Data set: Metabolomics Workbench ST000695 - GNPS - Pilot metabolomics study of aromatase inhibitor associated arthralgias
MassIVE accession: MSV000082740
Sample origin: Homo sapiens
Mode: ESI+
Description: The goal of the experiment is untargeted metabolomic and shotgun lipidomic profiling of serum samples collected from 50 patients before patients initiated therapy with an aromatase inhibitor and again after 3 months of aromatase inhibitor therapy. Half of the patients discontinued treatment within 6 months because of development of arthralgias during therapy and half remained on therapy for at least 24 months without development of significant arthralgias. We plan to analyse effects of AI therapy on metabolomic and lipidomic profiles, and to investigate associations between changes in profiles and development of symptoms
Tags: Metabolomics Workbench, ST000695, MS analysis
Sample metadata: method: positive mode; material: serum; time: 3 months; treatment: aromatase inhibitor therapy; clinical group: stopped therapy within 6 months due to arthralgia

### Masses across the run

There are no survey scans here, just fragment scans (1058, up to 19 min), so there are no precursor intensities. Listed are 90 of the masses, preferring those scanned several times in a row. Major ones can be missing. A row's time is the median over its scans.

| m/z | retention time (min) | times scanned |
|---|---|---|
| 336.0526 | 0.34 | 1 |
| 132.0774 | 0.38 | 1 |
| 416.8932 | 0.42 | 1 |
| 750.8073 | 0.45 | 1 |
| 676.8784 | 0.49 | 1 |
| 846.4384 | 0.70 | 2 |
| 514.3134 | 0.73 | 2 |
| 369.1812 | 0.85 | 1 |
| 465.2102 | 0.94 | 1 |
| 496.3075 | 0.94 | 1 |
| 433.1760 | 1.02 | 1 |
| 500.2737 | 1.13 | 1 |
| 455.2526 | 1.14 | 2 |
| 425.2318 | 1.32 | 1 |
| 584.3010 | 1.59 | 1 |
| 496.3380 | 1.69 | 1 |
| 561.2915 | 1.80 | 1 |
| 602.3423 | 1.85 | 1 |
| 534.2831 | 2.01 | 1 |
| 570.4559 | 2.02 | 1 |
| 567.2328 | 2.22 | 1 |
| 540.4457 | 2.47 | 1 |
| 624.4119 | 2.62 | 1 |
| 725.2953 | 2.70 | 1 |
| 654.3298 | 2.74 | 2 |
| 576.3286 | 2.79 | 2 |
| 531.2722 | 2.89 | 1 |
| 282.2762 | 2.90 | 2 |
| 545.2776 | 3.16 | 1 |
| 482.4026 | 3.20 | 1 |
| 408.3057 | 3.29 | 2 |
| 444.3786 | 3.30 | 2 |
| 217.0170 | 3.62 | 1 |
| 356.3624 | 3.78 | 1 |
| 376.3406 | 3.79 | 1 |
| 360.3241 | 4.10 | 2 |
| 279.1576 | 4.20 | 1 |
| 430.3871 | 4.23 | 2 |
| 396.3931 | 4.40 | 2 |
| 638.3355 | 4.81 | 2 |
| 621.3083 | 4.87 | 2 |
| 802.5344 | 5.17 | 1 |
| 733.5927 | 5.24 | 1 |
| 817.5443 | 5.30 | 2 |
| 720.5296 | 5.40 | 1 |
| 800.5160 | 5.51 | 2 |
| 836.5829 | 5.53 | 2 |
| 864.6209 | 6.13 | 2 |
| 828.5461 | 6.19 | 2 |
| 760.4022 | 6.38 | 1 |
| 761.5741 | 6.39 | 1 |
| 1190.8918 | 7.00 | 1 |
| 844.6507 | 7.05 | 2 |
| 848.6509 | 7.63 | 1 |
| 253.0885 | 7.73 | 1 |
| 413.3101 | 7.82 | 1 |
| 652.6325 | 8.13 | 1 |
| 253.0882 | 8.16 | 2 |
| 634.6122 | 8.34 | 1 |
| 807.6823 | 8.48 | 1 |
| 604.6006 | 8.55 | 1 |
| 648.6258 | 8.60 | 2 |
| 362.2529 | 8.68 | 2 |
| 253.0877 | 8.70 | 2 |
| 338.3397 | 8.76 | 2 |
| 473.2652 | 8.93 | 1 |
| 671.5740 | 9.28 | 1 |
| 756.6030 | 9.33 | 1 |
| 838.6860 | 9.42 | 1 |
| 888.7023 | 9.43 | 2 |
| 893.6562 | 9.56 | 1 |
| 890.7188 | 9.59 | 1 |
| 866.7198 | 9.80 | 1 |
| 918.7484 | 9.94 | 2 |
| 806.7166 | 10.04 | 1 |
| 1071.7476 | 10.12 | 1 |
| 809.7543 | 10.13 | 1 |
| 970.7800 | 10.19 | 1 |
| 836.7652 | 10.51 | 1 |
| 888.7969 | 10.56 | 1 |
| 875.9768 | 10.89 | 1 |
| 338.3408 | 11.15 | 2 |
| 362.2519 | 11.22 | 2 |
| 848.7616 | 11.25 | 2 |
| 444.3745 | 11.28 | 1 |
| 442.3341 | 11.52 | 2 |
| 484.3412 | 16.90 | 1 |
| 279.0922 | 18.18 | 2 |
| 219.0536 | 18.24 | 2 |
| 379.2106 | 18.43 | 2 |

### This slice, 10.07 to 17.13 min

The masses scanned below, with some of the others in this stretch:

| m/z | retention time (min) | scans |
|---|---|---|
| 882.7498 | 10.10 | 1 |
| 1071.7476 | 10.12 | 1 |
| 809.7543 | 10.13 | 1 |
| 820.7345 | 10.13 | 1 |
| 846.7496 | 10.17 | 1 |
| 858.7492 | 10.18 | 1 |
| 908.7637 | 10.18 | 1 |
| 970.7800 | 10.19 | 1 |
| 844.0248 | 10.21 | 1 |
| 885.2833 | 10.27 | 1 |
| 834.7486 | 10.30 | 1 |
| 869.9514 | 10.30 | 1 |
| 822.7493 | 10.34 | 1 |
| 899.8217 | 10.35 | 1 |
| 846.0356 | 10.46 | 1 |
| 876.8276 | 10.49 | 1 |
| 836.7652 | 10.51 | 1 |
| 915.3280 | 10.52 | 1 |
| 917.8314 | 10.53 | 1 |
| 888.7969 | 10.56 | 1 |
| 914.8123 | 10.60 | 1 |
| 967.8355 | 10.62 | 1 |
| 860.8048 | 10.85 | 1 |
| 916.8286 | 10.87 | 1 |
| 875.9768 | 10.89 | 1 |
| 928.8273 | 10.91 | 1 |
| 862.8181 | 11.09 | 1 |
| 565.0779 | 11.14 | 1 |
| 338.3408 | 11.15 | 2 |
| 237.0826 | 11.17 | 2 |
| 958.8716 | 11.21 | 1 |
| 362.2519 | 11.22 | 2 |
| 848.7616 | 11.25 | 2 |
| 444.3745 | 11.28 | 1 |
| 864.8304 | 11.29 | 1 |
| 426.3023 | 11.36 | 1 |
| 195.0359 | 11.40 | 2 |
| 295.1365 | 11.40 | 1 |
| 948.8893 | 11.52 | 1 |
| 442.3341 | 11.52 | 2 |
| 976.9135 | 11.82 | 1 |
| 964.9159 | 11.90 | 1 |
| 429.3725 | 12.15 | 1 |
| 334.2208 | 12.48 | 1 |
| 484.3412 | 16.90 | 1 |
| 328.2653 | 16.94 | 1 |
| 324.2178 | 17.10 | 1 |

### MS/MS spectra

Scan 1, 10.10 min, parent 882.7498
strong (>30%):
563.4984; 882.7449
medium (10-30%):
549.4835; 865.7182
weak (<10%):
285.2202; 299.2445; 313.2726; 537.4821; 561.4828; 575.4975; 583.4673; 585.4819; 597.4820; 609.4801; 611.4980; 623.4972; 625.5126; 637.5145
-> Precursor ion composition C56H100NO6+; no structure assigned.
Peaks:
- 285.2202 = C20H29O+
- 313.2726 = C19H37O3+
- 637.5145 = C42H69O4+
- 882.7449 = C56H100NO6+ precursor

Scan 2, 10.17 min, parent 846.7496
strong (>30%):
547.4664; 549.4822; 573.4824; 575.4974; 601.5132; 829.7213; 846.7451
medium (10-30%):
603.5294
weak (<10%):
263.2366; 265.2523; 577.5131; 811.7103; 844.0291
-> Precursor ion composition C53H100NO6+; no structure assigned.
Peaks:
- 263.2366 = C18H31O+
- 265.2523 = C18H33O+
- 846.7451 = C53H100NO6+ precursor

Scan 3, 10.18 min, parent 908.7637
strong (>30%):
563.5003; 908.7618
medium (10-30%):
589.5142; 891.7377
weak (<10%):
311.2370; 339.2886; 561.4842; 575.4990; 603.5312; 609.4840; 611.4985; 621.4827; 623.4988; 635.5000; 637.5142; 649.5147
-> [M+NH4]+ of TG 55:7, C58H98O6 (rule-based lipid annotation). Sum composition; the individual chains are not resolved.
Peaks:
- 311.2370 = C22H31O+
- 339.2886 = C21H39O3+
- 561.4842 = C36H65O4+
- 563.5003 = C36H67O4+
- 603.5312 = C39H71O4+
- 609.4840 = C40H65O4+
- 623.4988 = C41H67O4+
- 635.5000 = C42H67O4+
- 649.5147 = C43H69O4+
- 891.7377 = C58H99O6+ (loss of NH3)
- 908.7618 = C58H102NO6+ precursor

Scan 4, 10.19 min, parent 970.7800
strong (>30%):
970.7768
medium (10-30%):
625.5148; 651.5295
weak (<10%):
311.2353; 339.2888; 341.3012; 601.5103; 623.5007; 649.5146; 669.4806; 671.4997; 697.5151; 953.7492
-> The ion is best explained as C63H104NO6+.
Peaks:
- 311.2353 = C22H31O+
- 339.2888 = C21H39O3+
- 623.5007 = C41H67O4+
- 625.5148 = C41H69O4+
- 649.5146 = C43H69O4+
- 671.4997 = C45H67O4+
- 697.5151 = C47H69O4+
- 970.7768 = C63H104NO6+ precursor

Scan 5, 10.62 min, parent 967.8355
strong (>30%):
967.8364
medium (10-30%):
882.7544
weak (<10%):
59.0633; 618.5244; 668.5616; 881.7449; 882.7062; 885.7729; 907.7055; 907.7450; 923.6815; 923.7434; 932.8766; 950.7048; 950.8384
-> Composition C61H111N2O6+; not identified further. Another ion of the same compound would help confirm this.
Peaks:
- 668.5616 = C43H74NO4+
- 882.7544 = C56H100NO6+ (loss of C5H11N)
- 885.7729 = C60H101O4+
- 950.8384 = C61H110N2O5+•
- 967.8364 = C61H111N2O6+ precursor

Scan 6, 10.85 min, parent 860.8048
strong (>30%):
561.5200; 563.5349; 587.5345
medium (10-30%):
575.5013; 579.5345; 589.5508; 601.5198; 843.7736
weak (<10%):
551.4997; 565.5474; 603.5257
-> Best ion formula, uncertain: C55H106NO5+. Another ion of the same compound would help confirm this.

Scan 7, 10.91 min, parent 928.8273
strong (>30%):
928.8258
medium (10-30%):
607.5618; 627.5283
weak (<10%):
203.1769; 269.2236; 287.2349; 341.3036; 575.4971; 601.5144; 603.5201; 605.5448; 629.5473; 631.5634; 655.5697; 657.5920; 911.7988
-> Composition C59H110NO6+; not identified further.
Peaks:
- 287.2349 = C20H31O+
- 341.3036 = C21H41O3+
- 607.5618 = C39H75O4+
- 629.5473 = C41H73O4+
- 631.5634 = C41H75O4+
- 655.5697 = C43H75O4+
- 928.8258 = C59H110NO6+ precursor

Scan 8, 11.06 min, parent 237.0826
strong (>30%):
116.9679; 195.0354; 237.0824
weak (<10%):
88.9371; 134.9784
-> Likely inorganic or metal-containing ion.

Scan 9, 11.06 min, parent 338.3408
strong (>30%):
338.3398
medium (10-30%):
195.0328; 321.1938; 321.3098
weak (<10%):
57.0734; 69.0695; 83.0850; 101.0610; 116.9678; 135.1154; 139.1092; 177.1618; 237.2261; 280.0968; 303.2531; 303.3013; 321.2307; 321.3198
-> Best ion formula, uncertain: C22H44NO+.

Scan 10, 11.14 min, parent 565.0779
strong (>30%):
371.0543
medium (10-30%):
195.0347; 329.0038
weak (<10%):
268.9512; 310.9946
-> Ranked ion formulas (unconfirmed): C27H22N2O8PS+, score 0.08.

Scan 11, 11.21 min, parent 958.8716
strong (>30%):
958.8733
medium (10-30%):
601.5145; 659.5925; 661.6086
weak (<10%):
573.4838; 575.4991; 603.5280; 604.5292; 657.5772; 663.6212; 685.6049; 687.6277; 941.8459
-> Composition C61H116NO6+; not identified further. Likely class: Glycerolipids.
Peaks:
- 573.4838 = C37H65O4+
- 657.5772 = C43H77O4+
- 659.5925 = C43H79O4+
- 661.6086 = C43H81O4+
- 685.6049 = C44H79NO4+•
- 687.6277 = C45H83O4+
- 958.8733 = C61H116NO6+ precursor

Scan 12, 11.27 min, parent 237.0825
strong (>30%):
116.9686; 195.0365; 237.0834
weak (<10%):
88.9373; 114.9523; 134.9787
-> Likely inorganic or metal-containing ion.

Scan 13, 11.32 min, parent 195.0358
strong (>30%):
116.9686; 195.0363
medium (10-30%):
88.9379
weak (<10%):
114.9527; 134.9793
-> Likely inorganic or metal-containing ion.

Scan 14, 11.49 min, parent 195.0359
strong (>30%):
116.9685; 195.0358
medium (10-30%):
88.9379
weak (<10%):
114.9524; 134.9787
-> Likely inorganic or metal-containing ion.

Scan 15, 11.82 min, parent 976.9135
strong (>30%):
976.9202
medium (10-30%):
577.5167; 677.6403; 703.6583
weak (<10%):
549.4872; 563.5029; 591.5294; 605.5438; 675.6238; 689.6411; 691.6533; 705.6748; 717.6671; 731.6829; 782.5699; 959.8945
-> Likely formula C62H118O6 ([M+NH4]+, ion C62H122NO6+).
Peaks:
- 549.4872 = C35H65O4+
- 563.5029 = C36H67O4+
- 577.5167 = C37H69O4+
- 675.6238 = C44H83O4+
- 677.6403 = C44H85O4+
- 689.6411 = C45H85O4+
- 703.6583 = C46H87O4+
- 705.6748 = C46H89O4+
- 717.6671 = C46H87NO4+•
- 959.8945 = C62H119O6+ (loss of NH3)
- 976.9202 = C62H122NO6+ precursor

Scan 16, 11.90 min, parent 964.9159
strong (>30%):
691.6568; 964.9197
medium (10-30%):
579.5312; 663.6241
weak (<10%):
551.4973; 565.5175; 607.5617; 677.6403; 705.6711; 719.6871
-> Best ion formula, uncertain: C61H122NO6+.
Peaks:
- 565.5175 = C36H69O4+
- 579.5312 = C37H71O4+
- 607.5617 = C39H75O4+
- 663.6241 = C43H83O4+
- 677.6403 = C44H85O4+
- 691.6568 = C45H87O4+
- 705.6711 = C46H89O4+
- 719.6871 = C47H91O4+
- 964.9197 = C61H122NO6+ precursor

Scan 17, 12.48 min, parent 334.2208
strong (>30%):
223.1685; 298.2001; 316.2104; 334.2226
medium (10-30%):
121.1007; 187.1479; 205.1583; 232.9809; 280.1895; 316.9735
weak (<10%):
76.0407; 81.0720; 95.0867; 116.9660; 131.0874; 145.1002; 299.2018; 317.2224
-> Best formula C16H31NO6 as [M+H]+; not identified further.
Peaks:
- 95.0867 = C7H11+
- 121.1007 = C9H13+
- 145.1002 = C11H13+
- 187.1479 = C14H19+
- 205.1583 = C14H21O+
- 223.1685 = C14H23O2+
- 280.1895 = C16H26NO3+ (loss of 3 H2O)
- 298.2001 = C16H28NO4+ (loss of 2 H2O)
- 316.2104 = C16H30NO5+ (loss of H2O)
- 334.2226 = C16H32NO6+ precursor

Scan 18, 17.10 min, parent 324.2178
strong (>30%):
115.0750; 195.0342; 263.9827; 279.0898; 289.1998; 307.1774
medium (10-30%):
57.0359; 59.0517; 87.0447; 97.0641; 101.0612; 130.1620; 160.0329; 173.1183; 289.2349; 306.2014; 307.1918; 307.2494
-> Precursor loses NH3 to 307.1918. Low-mass fragments fit 87.0447 C4H7O2+.

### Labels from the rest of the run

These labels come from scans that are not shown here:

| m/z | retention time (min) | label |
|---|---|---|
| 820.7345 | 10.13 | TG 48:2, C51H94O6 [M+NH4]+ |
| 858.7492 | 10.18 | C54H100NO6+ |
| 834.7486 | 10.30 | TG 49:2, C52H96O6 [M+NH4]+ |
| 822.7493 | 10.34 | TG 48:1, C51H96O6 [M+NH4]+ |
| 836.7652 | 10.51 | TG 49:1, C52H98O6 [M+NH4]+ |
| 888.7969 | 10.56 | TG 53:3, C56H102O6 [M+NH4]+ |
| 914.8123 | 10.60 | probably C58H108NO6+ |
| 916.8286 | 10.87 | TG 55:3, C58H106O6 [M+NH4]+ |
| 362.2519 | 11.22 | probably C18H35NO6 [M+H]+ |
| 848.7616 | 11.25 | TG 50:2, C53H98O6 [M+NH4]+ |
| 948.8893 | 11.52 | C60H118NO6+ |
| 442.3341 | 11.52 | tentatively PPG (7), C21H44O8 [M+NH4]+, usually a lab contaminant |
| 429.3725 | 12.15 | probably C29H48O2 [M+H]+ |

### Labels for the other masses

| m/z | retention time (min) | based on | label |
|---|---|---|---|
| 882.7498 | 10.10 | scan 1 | C56H100NO6+ |
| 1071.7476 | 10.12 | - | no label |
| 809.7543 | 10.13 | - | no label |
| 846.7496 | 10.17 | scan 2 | C53H100NO6+ |
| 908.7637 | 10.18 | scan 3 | TG 55:7, C58H98O6 [M+NH4]+ |
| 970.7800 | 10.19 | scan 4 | C63H104NO6+ |
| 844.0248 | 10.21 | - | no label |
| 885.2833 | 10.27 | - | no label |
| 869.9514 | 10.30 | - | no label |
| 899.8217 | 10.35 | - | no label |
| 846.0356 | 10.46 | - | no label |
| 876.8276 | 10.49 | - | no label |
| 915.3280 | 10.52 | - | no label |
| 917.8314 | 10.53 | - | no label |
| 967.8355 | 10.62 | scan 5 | probably C61H111N2O6+ |
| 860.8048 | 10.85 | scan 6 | tentatively C55H106NO5+ |
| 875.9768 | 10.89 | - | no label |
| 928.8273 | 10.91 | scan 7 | C59H110NO6+ |
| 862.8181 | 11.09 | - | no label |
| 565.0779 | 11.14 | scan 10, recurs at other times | no label (perhaps background, or a peak's tail) |
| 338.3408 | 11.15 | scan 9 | tentatively C22H44NO+ |
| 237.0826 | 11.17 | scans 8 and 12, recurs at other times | probably an inorganic or metal-containing ion (perhaps background, or a peak's tail) |
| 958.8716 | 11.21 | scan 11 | C61H116NO6+ |
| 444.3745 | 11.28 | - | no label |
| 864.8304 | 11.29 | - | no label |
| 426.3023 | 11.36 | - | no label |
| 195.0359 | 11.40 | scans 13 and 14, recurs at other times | probably an inorganic or metal-containing ion (perhaps background, or a peak's tail) |
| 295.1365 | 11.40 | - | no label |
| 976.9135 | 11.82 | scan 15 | probably C62H118O6 [M+NH4]+ |
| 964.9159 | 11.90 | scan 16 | tentatively C61H122NO6+ |
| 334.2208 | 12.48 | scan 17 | probably C16H31NO6 [M+H]+ |
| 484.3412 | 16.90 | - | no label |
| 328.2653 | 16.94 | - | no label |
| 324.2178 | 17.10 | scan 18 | no label |